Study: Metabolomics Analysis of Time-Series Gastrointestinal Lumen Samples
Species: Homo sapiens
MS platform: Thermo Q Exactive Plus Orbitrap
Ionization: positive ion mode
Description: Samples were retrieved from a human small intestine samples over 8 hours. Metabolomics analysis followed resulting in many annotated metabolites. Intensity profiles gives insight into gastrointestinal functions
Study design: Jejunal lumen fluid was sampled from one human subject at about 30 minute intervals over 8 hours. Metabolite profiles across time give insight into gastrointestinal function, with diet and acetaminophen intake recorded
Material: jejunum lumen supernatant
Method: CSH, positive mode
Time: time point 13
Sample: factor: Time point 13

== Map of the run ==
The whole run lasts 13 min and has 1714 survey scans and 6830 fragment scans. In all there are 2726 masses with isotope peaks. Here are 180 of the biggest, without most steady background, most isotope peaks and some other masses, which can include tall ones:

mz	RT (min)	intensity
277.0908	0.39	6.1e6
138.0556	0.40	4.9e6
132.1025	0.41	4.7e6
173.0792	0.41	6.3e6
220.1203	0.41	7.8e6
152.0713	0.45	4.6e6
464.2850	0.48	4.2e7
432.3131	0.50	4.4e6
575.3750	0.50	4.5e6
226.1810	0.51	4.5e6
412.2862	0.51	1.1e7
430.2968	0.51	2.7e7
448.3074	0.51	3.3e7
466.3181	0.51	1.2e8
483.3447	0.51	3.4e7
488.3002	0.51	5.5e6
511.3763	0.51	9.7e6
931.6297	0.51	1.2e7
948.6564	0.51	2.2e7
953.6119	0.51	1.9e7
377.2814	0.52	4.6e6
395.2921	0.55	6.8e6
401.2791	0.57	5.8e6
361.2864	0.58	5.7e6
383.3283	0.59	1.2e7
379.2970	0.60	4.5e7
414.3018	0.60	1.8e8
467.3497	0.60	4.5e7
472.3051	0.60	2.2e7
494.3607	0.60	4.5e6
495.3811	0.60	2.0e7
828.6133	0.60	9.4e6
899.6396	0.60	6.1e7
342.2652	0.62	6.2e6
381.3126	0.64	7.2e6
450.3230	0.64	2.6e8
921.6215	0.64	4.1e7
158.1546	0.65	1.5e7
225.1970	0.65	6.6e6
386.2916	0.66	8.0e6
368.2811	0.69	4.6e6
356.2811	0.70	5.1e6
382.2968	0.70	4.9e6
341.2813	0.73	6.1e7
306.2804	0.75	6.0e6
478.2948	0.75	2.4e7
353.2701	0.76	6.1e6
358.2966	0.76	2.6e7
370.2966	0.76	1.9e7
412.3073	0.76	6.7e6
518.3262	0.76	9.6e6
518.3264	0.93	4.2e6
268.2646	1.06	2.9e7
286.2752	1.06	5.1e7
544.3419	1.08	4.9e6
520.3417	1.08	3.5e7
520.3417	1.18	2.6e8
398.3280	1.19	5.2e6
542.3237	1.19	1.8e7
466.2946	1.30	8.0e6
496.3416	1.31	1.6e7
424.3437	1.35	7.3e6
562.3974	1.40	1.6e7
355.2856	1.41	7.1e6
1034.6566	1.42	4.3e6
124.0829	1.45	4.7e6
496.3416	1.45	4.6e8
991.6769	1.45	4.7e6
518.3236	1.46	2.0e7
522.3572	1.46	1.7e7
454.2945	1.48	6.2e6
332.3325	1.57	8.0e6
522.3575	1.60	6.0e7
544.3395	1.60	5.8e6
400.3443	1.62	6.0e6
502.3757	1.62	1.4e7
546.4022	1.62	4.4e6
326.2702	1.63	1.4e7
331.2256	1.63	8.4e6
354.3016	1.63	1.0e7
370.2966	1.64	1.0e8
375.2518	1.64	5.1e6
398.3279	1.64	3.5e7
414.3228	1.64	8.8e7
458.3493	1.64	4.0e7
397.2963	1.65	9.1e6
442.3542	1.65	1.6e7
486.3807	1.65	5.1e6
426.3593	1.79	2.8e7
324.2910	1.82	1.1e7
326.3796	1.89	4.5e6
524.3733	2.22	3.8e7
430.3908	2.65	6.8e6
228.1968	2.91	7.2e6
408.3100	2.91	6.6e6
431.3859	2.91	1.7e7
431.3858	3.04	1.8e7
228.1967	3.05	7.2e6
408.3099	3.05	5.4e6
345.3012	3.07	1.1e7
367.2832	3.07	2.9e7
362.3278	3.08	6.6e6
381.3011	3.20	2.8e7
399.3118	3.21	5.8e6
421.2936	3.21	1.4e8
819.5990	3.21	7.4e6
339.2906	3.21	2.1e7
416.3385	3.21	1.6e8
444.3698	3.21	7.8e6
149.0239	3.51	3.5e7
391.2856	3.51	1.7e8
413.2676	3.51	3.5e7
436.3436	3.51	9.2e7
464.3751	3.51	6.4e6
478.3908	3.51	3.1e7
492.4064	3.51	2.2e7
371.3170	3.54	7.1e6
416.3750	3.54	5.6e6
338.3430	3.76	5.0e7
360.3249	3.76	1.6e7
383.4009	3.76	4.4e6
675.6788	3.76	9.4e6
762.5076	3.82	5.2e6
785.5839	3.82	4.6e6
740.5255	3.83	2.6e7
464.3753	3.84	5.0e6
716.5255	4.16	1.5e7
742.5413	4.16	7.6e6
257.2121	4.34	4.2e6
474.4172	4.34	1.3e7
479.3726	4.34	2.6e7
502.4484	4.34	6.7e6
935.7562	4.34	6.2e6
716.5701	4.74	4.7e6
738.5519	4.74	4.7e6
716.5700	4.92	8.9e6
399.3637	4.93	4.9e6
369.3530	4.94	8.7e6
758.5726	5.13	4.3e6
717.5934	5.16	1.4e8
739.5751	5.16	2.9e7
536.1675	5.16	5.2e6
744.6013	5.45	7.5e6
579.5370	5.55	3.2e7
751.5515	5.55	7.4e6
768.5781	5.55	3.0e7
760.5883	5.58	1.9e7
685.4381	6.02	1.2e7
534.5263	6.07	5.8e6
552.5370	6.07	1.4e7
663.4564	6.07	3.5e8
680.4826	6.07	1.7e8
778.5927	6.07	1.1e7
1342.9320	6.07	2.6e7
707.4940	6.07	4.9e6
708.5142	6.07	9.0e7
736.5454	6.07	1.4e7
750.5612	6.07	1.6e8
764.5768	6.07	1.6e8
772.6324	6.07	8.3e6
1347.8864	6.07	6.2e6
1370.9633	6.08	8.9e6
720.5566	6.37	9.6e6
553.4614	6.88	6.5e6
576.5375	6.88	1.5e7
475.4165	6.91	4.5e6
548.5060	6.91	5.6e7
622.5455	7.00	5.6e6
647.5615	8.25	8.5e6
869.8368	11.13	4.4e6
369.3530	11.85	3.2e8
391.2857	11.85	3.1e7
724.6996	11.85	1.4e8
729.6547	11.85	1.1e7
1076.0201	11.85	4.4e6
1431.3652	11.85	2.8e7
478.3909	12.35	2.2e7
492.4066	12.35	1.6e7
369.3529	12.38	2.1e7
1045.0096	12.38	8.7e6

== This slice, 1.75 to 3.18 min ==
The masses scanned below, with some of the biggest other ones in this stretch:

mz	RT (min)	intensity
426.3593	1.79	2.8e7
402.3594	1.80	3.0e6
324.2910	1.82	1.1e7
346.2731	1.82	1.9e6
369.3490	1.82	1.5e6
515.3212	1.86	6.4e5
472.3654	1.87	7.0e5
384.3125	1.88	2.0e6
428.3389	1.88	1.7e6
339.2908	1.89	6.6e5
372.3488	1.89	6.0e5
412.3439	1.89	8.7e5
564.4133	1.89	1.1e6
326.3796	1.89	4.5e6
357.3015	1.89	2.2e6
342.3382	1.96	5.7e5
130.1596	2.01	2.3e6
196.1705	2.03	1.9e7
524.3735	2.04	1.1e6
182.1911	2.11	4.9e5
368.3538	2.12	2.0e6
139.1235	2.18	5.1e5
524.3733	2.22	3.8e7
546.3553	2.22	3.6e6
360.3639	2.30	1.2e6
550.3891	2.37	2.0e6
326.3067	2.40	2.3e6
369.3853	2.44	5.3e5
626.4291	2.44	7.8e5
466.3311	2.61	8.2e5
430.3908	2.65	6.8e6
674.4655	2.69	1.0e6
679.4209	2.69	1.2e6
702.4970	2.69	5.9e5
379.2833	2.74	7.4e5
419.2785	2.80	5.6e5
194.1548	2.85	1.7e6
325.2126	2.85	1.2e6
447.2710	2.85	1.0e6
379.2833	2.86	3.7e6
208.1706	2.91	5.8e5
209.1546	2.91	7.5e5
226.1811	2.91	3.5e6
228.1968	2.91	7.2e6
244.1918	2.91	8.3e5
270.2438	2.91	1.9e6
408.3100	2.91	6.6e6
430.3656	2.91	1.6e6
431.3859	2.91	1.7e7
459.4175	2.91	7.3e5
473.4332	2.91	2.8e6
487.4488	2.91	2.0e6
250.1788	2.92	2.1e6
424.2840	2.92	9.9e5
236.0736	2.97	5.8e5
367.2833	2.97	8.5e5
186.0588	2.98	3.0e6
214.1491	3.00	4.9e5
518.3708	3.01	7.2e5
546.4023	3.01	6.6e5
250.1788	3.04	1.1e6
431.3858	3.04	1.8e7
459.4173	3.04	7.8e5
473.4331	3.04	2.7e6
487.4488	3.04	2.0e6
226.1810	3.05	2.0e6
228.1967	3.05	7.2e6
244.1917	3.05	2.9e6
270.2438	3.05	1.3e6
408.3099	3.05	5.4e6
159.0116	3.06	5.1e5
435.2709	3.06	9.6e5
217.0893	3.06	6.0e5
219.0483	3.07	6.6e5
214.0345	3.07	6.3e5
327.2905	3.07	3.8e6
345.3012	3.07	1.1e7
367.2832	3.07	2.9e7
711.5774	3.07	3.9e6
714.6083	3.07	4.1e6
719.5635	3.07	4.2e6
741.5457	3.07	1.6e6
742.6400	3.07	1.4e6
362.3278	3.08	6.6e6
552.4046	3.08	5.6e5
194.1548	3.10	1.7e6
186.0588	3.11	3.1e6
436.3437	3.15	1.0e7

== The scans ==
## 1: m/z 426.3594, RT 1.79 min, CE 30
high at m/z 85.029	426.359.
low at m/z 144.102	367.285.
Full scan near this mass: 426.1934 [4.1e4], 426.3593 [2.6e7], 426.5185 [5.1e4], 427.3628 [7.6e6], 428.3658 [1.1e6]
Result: The ion is C25H48NO4+. Confidence 1.00. Likely class: Fatty Acyls.
Peaks: 85.029: C4H5O2+; 367.285: C22H39O4+; 426.359: C25H48NO4+ (precursor)

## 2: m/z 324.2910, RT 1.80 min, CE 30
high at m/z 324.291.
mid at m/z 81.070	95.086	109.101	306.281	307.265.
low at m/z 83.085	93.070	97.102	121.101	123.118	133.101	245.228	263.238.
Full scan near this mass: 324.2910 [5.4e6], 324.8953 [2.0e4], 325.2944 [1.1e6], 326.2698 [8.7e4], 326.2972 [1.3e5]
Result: The ion is C20H38NO2+. Confidence 1.00.
Peaks: 81.070: C6H9+; 83.085: C6H11+; 93.070: C7H9+; 95.086: C7H11+; 97.102: C7H13+; 109.101: C8H13+; 121.101: C9H13+; 123.118: C9H15+; 133.101: C10H13+; 245.228: C18H29+; 263.238: C18H31O+; 306.281: C20H36NO+; 307.265: C20H35O2+; 324.291: C20H38NO2+ (precursor)

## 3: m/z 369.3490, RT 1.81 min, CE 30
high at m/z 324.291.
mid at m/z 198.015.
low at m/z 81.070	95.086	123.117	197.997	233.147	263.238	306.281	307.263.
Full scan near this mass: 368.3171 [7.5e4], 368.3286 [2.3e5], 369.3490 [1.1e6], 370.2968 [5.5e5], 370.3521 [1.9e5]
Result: The ion is C22H45N2O2+. Confidence 0.99.
Peaks: 81.070: C6H9+; 95.086: C7H11+; 324.291: C20H38NO2+

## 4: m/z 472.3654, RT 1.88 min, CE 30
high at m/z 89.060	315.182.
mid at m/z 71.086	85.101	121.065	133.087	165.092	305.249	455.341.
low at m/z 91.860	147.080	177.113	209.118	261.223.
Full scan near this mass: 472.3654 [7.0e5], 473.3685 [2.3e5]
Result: C26H50NO6+; most likely C26H46O6 as [M+NH4]+. No structure assigned. Confidence 1.00.
Possible structures for C26H46O6 [M+NH4]+ (probability): CCCCCCCC(C)(C)c1ccc(OCCOCCOCCOCCOCCO)cc1 (in silico): 7%; CCCCCCCCCCc1ccc(OCCOCCOCCOCCOCCO)cc1 (in silico): 6%; something else: 87%
Peaks: 71.086: C5H11+; 85.101: C6H13+; 121.065: C8H9O+; 147.080: C10H11O+; 165.092: C10H13O2+; 209.118: C12H17O3+; 315.182: C16H27O6+

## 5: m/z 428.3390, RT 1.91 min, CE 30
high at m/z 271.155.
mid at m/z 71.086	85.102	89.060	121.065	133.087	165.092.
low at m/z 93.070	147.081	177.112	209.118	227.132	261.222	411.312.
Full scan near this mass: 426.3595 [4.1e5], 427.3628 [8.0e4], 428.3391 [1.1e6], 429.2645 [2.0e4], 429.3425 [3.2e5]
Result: C24H46NO5+; most likely C24H42O5 as [M+NH4]+. No structure assigned. Confidence 1.00.
Peaks: 71.086: C5H11+; 85.102: C6H13+; 121.065: C8H9O+; 165.092: C10H13O2+; 209.118: C12H17O3+; 271.155: C14H23O5+; 411.312: C24H43O5+

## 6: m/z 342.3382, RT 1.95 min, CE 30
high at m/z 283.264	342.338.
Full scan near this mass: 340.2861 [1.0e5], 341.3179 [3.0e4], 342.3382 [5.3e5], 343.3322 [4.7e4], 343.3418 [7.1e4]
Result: The ion is C21H44NO2+. Confidence 0.99.
Peaks: 283.264: C18H35O2+; 342.338: C21H44NO2+ (precursor)

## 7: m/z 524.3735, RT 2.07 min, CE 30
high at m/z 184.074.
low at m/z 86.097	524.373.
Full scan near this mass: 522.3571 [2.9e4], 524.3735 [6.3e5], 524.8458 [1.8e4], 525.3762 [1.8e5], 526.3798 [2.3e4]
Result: The ion is C26H55NO7P+. Confidence 1.00.
Peaks: 86.097: C5H12N+; 184.074: C5H15NO4P+; 524.373: C26H55NO7P+ (precursor)

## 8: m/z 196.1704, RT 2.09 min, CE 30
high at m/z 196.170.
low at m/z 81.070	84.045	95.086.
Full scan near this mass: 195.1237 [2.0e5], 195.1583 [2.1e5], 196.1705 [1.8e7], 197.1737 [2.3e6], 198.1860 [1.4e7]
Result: The ion is C12H22NO+. Confidence 1.00.
Peaks: 81.070: C6H9+; 84.045: C4H6NO+; 95.086: C7H11+; 196.170: C12H22NO+ (precursor)

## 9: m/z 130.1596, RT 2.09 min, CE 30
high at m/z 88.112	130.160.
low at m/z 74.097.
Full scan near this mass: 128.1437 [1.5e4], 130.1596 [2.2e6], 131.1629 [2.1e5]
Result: The ion is C8H20N+. Confidence 1.00. Likely class: Organonitrogen compounds.
Peaks: 74.097: C4H12N+; 88.112: C5H14N+; 130.160: C8H20N+ (precursor)

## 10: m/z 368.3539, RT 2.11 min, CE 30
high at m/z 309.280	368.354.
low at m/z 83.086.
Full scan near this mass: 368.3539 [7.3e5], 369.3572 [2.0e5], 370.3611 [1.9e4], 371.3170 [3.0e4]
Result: The ion is C23H46NO2+. Confidence 0.99.
Peaks: 309.280: C20H37O2+; 368.354: C23H46NO2+ (precursor)

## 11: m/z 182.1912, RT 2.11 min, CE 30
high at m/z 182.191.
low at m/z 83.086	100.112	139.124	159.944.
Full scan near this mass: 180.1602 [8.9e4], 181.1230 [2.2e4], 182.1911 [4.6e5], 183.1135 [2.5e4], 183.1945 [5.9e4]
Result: The ion is C12H24N+. Confidence 1.00.
Peaks: 83.086: C6H11+; 100.112: C6H14N+; 182.191: C12H24N+ (precursor)

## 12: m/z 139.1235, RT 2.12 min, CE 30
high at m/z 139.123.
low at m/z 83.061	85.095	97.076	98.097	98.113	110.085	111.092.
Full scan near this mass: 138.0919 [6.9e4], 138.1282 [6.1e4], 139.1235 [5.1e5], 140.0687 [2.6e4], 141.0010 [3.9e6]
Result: The ion is C8H15N2+. Confidence 1.00.
Peaks: 83.061: C4H7N2+; 97.076: C5H9N2+; 98.097: C6H12N+; 111.092: C6H11N2+; 139.123: C8H15N2+ (precursor)

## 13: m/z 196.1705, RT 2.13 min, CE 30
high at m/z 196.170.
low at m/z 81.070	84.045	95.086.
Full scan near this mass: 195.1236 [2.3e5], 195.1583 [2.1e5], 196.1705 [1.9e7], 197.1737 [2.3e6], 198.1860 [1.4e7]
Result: The ion is C12H22NO+. Confidence 1.00.
Peaks: 81.070: C6H9+; 84.045: C4H6NO+; 95.086: C7H11+; 196.170: C12H22NO+ (precursor)

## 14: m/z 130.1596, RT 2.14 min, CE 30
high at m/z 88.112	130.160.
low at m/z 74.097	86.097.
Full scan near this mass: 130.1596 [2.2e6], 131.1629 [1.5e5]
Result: The ion is C8H20N+. Confidence 1.00.
Peaks: 74.097: C4H12N+; 88.112: C5H14N+; 130.160: C8H20N+ (precursor)

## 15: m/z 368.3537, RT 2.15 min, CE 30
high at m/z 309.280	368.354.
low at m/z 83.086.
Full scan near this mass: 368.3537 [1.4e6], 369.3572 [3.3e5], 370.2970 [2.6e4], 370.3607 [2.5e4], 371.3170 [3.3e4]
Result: The ion is C23H46NO2+. Confidence 0.99. Likely class: Organonitrogen compounds.
Peaks: 309.280: C20H37O2+; 368.354: C23H46NO2+ (precursor)

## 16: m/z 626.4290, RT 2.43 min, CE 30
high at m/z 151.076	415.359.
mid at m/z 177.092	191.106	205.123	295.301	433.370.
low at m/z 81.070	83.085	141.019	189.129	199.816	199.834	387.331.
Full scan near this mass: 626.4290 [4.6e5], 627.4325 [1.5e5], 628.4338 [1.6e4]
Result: C34H60NO9+; most likely C34H56O9 as [M+NH4]+. No structure assigned. Confidence 0.98. Likely class: Prenol lipids.
Peaks: 81.070: C6H9+; 83.085: C6H11+; 141.019: C6H5O4+; 151.076: C9H11O2+; 177.092: C11H13O2+; 189.129: C13H17O+; 205.123: C13H17O2+; 295.301: C20H39O+; 415.359: C28H47O2+; 433.370: C28H49O3+

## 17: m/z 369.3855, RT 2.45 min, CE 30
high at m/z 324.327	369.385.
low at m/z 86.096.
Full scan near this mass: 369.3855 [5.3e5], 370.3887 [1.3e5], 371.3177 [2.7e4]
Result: C23H49N2O+; most likely C23H48N2O as [M+H]+. No structure assigned. Confidence 0.72.
Possible structures for C23H48N2O [M+H]+ (probability): Stearamidopropyl dimethylamine, CCCCCCCCCCCCCCCCCC(=O)NCCCN(C)C: 18%; N-[3-(dimethylamino)propyl]-16-methylheptadecanamide, CC(C)CCCCCCCCCCCCCCC(=O)NCCCN(C)C: 9%; something else: 73%
Peaks: 324.327: C21H42NO+; 369.385: C23H49N2O+ (precursor)

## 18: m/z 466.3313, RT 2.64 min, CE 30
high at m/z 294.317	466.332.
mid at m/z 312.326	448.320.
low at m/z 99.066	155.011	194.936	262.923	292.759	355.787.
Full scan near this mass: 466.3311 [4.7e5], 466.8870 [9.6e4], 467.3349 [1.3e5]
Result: C23H49NO6P+; most likely C23H48NO6P as [M+H]+. No structure assigned. Confidence 0.96. Likely class: Glycerophospholipids.
Peaks: 155.011: C3H8O5P+; 294.317: C20H40N+; 312.326: C20H42NO+; 448.320: C23H47NO5P+; 466.332: C23H49NO6P+ (precursor)

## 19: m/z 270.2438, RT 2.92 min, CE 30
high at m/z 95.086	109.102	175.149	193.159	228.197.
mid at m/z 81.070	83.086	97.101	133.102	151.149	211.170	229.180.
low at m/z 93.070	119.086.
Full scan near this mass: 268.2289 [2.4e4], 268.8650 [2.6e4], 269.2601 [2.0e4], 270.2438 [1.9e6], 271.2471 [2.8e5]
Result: The ion is C16H32NO2+. Confidence 0.90.
Peaks: 81.070: C6H9+; 83.086: C6H11+; 93.070: C7H9+; 95.086: C7H11+; 97.101: C7H13+; 109.102: C8H13+; 119.086: C9H11+; 133.102: C10H13+; 151.149: C11H19+; 175.149: C13H19+; 193.159: C13H21O+; 211.170: C13H23O2+; 228.197: C13H26NO2+

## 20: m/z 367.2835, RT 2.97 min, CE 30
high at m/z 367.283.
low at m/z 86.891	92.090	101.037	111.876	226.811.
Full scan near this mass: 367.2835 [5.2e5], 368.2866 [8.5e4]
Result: The ion is C20H40NaO4+. This ion alone may not settle the call.

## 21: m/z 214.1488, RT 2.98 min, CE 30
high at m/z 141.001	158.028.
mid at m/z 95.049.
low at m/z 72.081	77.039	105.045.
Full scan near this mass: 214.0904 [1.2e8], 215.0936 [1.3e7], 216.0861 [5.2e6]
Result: Formula: undetermined. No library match. The spectrum may be mixed.

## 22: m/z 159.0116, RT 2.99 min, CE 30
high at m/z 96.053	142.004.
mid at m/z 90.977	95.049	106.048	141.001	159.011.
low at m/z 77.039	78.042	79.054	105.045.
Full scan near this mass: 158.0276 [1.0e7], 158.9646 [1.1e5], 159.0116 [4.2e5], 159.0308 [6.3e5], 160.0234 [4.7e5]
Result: The ion is C6H7O3S+. Some main peaks are unassigned, so the spectrum may be mixed. The spectrum may be mixed.

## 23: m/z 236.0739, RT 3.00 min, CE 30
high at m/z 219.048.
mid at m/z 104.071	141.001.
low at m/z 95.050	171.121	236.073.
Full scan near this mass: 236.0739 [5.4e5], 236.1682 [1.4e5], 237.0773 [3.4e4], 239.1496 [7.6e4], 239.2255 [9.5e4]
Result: Losses from the precursor: NH3 to 219.048. By mass alone: 104.071 C4H10NO2+, 95.050 C6H7O+. Formula: undetermined. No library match.

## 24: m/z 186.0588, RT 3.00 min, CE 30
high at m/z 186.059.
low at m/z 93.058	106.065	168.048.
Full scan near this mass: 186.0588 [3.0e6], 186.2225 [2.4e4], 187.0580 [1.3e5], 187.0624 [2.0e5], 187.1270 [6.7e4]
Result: Best ion formula, uncertain: C8H12NO2S+. This spectrum alone may not be enough to confirm it. Confidence 0.58.
Peaks: 93.058: C6H7N+•; 106.065: C7H8N+; 168.048: C8H10NOS+; 186.059: C8H12NO2S+ (precursor)

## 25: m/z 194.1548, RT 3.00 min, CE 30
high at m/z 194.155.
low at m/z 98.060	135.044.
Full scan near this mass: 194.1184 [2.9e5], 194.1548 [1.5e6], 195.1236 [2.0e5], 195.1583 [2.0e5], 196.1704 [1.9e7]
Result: The ion is C12H20NO+. May be an in-source fragment.

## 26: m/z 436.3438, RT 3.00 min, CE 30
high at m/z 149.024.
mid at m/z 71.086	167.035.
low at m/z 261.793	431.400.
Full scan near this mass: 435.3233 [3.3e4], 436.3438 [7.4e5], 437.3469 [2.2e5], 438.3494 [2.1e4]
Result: C26H46NO4+; most likely C26H42O4 as [M+NH4]+. No structure assigned. Confidence 0.93. Likely class: Benzene and substituted derivatives.
Possible structures for C26H42O4 [M+NH4]+ (probability): Dinonyl phthalate, CCCCCCCCCOC(=O)c1ccccc1C(=O)OCCCCCCCCC: 11%; Octyl decyl phthalate, CCCCCCCCCCOC(=O)c1ccccc1C(=O)OCCCCCCCC: 5%; 1-O-heptyl 2-O-undecyl benzene-1,2-dicarboxylate, CCCCCCCCCCCOC(=O)c1ccccc1C(=O)OCCCCCCC: 4%; bis(2-ethylheptyl) benzene-1,2-dicarboxylate, CCCCCC(CC)COC(=O)c1ccccc1C(=O)OCC(CC)CCCCC: 3%; something else: 77%
Peaks: 71.086: C5H11+; 149.024: C8H5O3+; 167.035: C8H7O4+

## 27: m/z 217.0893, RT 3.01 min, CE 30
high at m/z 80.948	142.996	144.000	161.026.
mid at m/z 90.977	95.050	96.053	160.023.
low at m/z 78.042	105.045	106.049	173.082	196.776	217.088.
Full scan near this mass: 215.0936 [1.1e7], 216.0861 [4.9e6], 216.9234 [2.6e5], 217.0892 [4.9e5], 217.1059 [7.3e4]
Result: Losses from the precursor: C4H8 to 161.026. By mass alone: 95.050 C6H7O+. Formula: undetermined. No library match.

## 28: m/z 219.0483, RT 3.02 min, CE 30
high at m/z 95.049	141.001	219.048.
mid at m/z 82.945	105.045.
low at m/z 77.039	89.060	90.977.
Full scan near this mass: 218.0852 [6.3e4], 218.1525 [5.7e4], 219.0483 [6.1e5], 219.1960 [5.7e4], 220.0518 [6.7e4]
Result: Likely Diphenylsulfone, O=S(=O)(c1ccccc1)c1ccccc1 (C12H10O2S, [M+H]+). Confidence 0.87. Likely class: Benzene and substituted derivatives.
Possible structures for C12H10O2S [M+H]+ (probability): Diphenylsulfone, O=S(=O)(c1ccccc1)c1ccccc1: 87%; something else: 13%
Peaks: 77.039: C6H5+ phenyl; 95.049: C6H7O+; 141.001: C6H5O2S+ (piece *S(=O)(=O)c1ccccc1); 219.048: C12H11O2S+ (precursor)

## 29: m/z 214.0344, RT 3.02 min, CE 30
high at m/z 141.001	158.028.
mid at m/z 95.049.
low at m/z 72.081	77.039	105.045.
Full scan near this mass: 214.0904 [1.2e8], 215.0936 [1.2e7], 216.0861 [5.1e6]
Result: Formula: undetermined. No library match. The spectrum may be mixed.

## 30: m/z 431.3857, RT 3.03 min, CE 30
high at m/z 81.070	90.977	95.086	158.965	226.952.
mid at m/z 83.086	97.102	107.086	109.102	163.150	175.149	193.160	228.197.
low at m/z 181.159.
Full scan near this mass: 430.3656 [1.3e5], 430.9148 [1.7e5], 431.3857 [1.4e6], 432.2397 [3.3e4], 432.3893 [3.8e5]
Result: By mass alone: 109.102 C8H13+, 107.086 C8H11+, 97.102 C7H13+, 95.086 C7H11+, 83.086 C6H11+, 81.070 C6H9+. Formula: undetermined. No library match.

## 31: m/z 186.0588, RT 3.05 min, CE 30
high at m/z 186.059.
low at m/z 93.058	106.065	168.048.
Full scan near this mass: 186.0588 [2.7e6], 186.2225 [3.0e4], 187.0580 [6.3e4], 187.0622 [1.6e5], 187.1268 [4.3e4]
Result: Best ion formula, uncertain: C8H12NO2S+. This spectrum alone may not be enough to confirm it. Confidence 0.71.
Peaks: 93.058: C6H7N+•; 106.065: C7H8N+; 168.048: C8H10NOS+; 186.059: C8H12NO2S+ (precursor)

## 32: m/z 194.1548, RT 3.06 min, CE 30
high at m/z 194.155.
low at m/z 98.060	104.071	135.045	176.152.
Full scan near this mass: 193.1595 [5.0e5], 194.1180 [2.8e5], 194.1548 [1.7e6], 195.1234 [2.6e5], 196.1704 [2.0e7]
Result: The ion is C12H20NO+. May be an in-source fragment.

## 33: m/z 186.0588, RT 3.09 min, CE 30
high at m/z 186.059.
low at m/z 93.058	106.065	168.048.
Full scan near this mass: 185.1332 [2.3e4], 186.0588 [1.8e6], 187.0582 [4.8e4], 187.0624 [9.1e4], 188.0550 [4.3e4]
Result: Best ion formula, uncertain: C8H12NO2S+. This spectrum alone may not be enough to confirm it. Confidence 0.66.
Peaks: 93.058: C6H7N+•; 106.065: C7H8N+; 168.048: C8H10NOS+; 186.059: C8H12NO2S+ (precursor)

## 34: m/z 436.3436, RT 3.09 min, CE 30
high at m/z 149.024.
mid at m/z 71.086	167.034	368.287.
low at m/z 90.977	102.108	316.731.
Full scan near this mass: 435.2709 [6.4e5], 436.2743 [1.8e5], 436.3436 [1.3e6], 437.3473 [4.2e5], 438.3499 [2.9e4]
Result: C26H46NO4+; most likely C26H42O4 as [M+NH4]+. No structure assigned. Confidence 0.91. Likely class: Benzene and substituted derivatives.
Possible structures for C26H42O4 [M+NH4]+ (probability): Dinonyl phthalate, CCCCCCCCCOC(=O)c1ccccc1C(=O)OCCCCCCCCC: 11%; Octyl decyl phthalate, CCCCCCCCCCOC(=O)c1ccccc1C(=O)OCCCCCCCC: 5%; 1-O-heptyl 2-O-undecyl benzene-1,2-dicarboxylate, CCCCCCCCCCCOC(=O)c1ccccc1C(=O)OCCCCCCC: 4%; bis(2-ethylheptyl) benzene-1,2-dicarboxylate, CCCCCC(CC)COC(=O)c1ccccc1C(=O)OCC(CC)CCCCC: 3%; something else: 77%
Peaks: 71.086: C5H11+; 149.024: C8H5O3+; 167.034: C8H7O4+

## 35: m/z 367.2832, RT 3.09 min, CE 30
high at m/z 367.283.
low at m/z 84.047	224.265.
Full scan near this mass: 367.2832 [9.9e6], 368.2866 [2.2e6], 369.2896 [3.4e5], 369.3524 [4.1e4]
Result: The ion is C20H40NaO4+. This ion alone may not settle the call.

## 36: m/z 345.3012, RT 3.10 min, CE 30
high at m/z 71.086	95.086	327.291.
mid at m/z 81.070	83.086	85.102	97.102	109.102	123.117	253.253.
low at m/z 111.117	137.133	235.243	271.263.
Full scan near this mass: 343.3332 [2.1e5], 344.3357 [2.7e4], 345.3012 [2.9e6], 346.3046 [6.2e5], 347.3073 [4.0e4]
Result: Comes out with scan 35, and together they fit one molecule, C20H40O4, as [M+Na]+ there and [M+H]+ here. Likely the lipid MG 17:0 (C20H40O4, [M+H]+). Confidence 0.76.
Peaks: 71.086: C5H11+; 81.070: C6H9+; 83.086: C6H11+; 85.102: C6H13+; 95.086: C7H11+; 97.102: C7H13+; 109.102: C8H13+; 111.117: C8H15+; 123.117: C9H15+; 137.133: C10H17+; 235.243: C17H31+; 253.253: C17H33O+; 327.291: C20H39O3+

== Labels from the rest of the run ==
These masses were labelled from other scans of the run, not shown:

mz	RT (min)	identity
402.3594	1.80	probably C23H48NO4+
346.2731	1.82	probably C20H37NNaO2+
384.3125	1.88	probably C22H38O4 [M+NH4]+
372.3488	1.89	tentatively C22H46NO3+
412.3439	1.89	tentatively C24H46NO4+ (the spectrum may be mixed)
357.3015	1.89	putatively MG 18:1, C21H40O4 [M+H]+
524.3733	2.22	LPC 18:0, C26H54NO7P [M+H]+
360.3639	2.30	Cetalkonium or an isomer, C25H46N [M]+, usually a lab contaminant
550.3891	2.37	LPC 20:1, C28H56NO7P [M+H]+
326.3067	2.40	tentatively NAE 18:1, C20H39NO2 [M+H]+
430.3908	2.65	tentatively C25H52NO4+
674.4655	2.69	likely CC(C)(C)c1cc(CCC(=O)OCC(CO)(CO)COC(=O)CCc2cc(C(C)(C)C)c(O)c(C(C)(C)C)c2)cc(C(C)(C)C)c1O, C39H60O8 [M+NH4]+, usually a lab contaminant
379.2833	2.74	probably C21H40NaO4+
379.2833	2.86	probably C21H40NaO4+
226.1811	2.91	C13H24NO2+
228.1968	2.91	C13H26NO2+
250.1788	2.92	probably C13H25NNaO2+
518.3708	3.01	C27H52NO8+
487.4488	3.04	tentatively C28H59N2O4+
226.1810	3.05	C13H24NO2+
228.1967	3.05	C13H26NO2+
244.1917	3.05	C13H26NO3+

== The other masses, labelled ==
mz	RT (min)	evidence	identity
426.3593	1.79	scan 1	C25H48NO4+
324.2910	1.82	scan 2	C20H38NO2+
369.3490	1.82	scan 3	C22H45N2O2+
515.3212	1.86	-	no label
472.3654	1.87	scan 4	probably C26H46O6 [M+NH4]+
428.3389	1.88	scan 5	probably C24H42O5 [M+NH4]+
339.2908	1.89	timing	probably [M+H-H2O]+ of the molecule that gives 357.3015 (putatively MG 18:1)
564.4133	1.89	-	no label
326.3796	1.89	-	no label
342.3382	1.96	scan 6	C21H44NO2+
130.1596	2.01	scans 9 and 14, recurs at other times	C8H20N+ (perhaps background, or a peak's tail)
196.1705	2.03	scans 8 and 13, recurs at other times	C12H22NO+ (perhaps background, or a peak's tail)
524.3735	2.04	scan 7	C26H55NO7P+
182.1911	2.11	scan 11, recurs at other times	C12H24N+ (perhaps background, or a peak's tail)
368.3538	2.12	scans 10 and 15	C23H46NO2+
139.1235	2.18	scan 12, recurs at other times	C8H15N2+ (perhaps background, or a peak's tail)
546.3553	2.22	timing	probably [M+Na]+ of the molecule that gives 524.3733 (LPC 18:0)
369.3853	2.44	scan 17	probably C23H48N2O [M+H]+
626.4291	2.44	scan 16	probably C34H56O9 [M+NH4]+
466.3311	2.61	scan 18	probably C23H48NO6P [M+H]+
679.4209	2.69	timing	probably [M+Na]+ of the molecule that gives 674.4655 (C39H60O8), usually a lab contaminant
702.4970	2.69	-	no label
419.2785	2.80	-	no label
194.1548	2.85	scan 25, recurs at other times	probably C12H20NO+ (perhaps background, or a peak's tail)
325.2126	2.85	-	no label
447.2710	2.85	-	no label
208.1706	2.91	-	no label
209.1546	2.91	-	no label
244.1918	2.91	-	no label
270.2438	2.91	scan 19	C16H32NO2+
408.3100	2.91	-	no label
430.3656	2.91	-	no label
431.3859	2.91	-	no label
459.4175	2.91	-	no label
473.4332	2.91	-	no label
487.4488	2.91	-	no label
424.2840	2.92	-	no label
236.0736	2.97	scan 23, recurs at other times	no label (perhaps background, or a peak's tail)
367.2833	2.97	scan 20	probably C20H40NaO4+
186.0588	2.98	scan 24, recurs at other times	tentatively C8H12NO2S+ (perhaps background, or a peak's tail)
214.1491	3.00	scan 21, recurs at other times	no label (perhaps background, or a peak's tail)
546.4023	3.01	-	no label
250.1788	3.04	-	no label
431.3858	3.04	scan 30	no label
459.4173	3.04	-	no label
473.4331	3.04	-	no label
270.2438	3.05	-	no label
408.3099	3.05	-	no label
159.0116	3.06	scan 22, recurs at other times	probably C6H7O3S+ (the spectrum may be mixed) (perhaps background, or a peak's tail)
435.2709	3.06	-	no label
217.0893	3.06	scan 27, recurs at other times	no label (perhaps background, or a peak's tail)
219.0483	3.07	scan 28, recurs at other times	likely Diphenylsulfone, C12H10O2S [M+H]+, usually a lab contaminant (perhaps background, or a peak's tail)
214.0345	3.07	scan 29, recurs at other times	no label (perhaps background, or a peak's tail)
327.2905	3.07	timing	probably [M+H-H2O]+ of the molecule that gives 345.3012 (likely MG 17:0)
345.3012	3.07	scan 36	likely MG 17:0, C20H40O4 [M+H]+
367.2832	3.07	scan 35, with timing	probably [M+Na]+ of the molecule that gives 345.3012 (likely MG 17:0)
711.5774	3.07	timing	probably [2M+Na]+ of the molecule that gives 345.3012 (likely MG 17:0)
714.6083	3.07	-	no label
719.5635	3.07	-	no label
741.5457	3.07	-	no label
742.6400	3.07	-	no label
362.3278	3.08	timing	probably [M+NH4]+ of the molecule that gives 345.3012 (likely MG 17:0)
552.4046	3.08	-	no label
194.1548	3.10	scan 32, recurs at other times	probably C12H20NO+ (perhaps background, or a peak's tail)
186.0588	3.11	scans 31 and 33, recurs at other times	tentatively C8H12NO2S+ (perhaps background, or a peak's tail)
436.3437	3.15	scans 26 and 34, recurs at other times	probably C26H42O4 [M+NH4]+ (perhaps background, or a peak's tail)

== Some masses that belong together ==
- At 1.89 min, 2 masses probably come from one molecule, putatively MG 18:1 (C21H40O4): 357.3015 [M+H]+ and 339.2908 [M+H-H2O]+.
- At 2.22 min, 2 masses probably come from one molecule, LPC 18:0 (C26H54NO7P): 524.3733 [M+H]+ and 546.3553 [M+Na]+.
- At 2.69 min, 2 masses probably come from one molecule, likely CC(C)(C)c1cc(CCC(=O)OCC(CO)(CO)COC(=O)CCc2cc(C(C)(C)C)c(O)c(C(C)(C)C)c2)cc(C(C)(C)C)c1O (C39H60O8), usually a lab contaminant: 674.4655 [M+NH4]+ and 679.4209 [M+Na]+.
- At 3.07 min, 5 masses probably come from one molecule, likely MG 17:0 (C20H40O4): 345.3012 [M+H]+, 367.2832 [M+Na]+, 362.3278 [M+NH4]+, 327.2905 [M+H-H2O]+ and 711.5774 [2M+Na]+.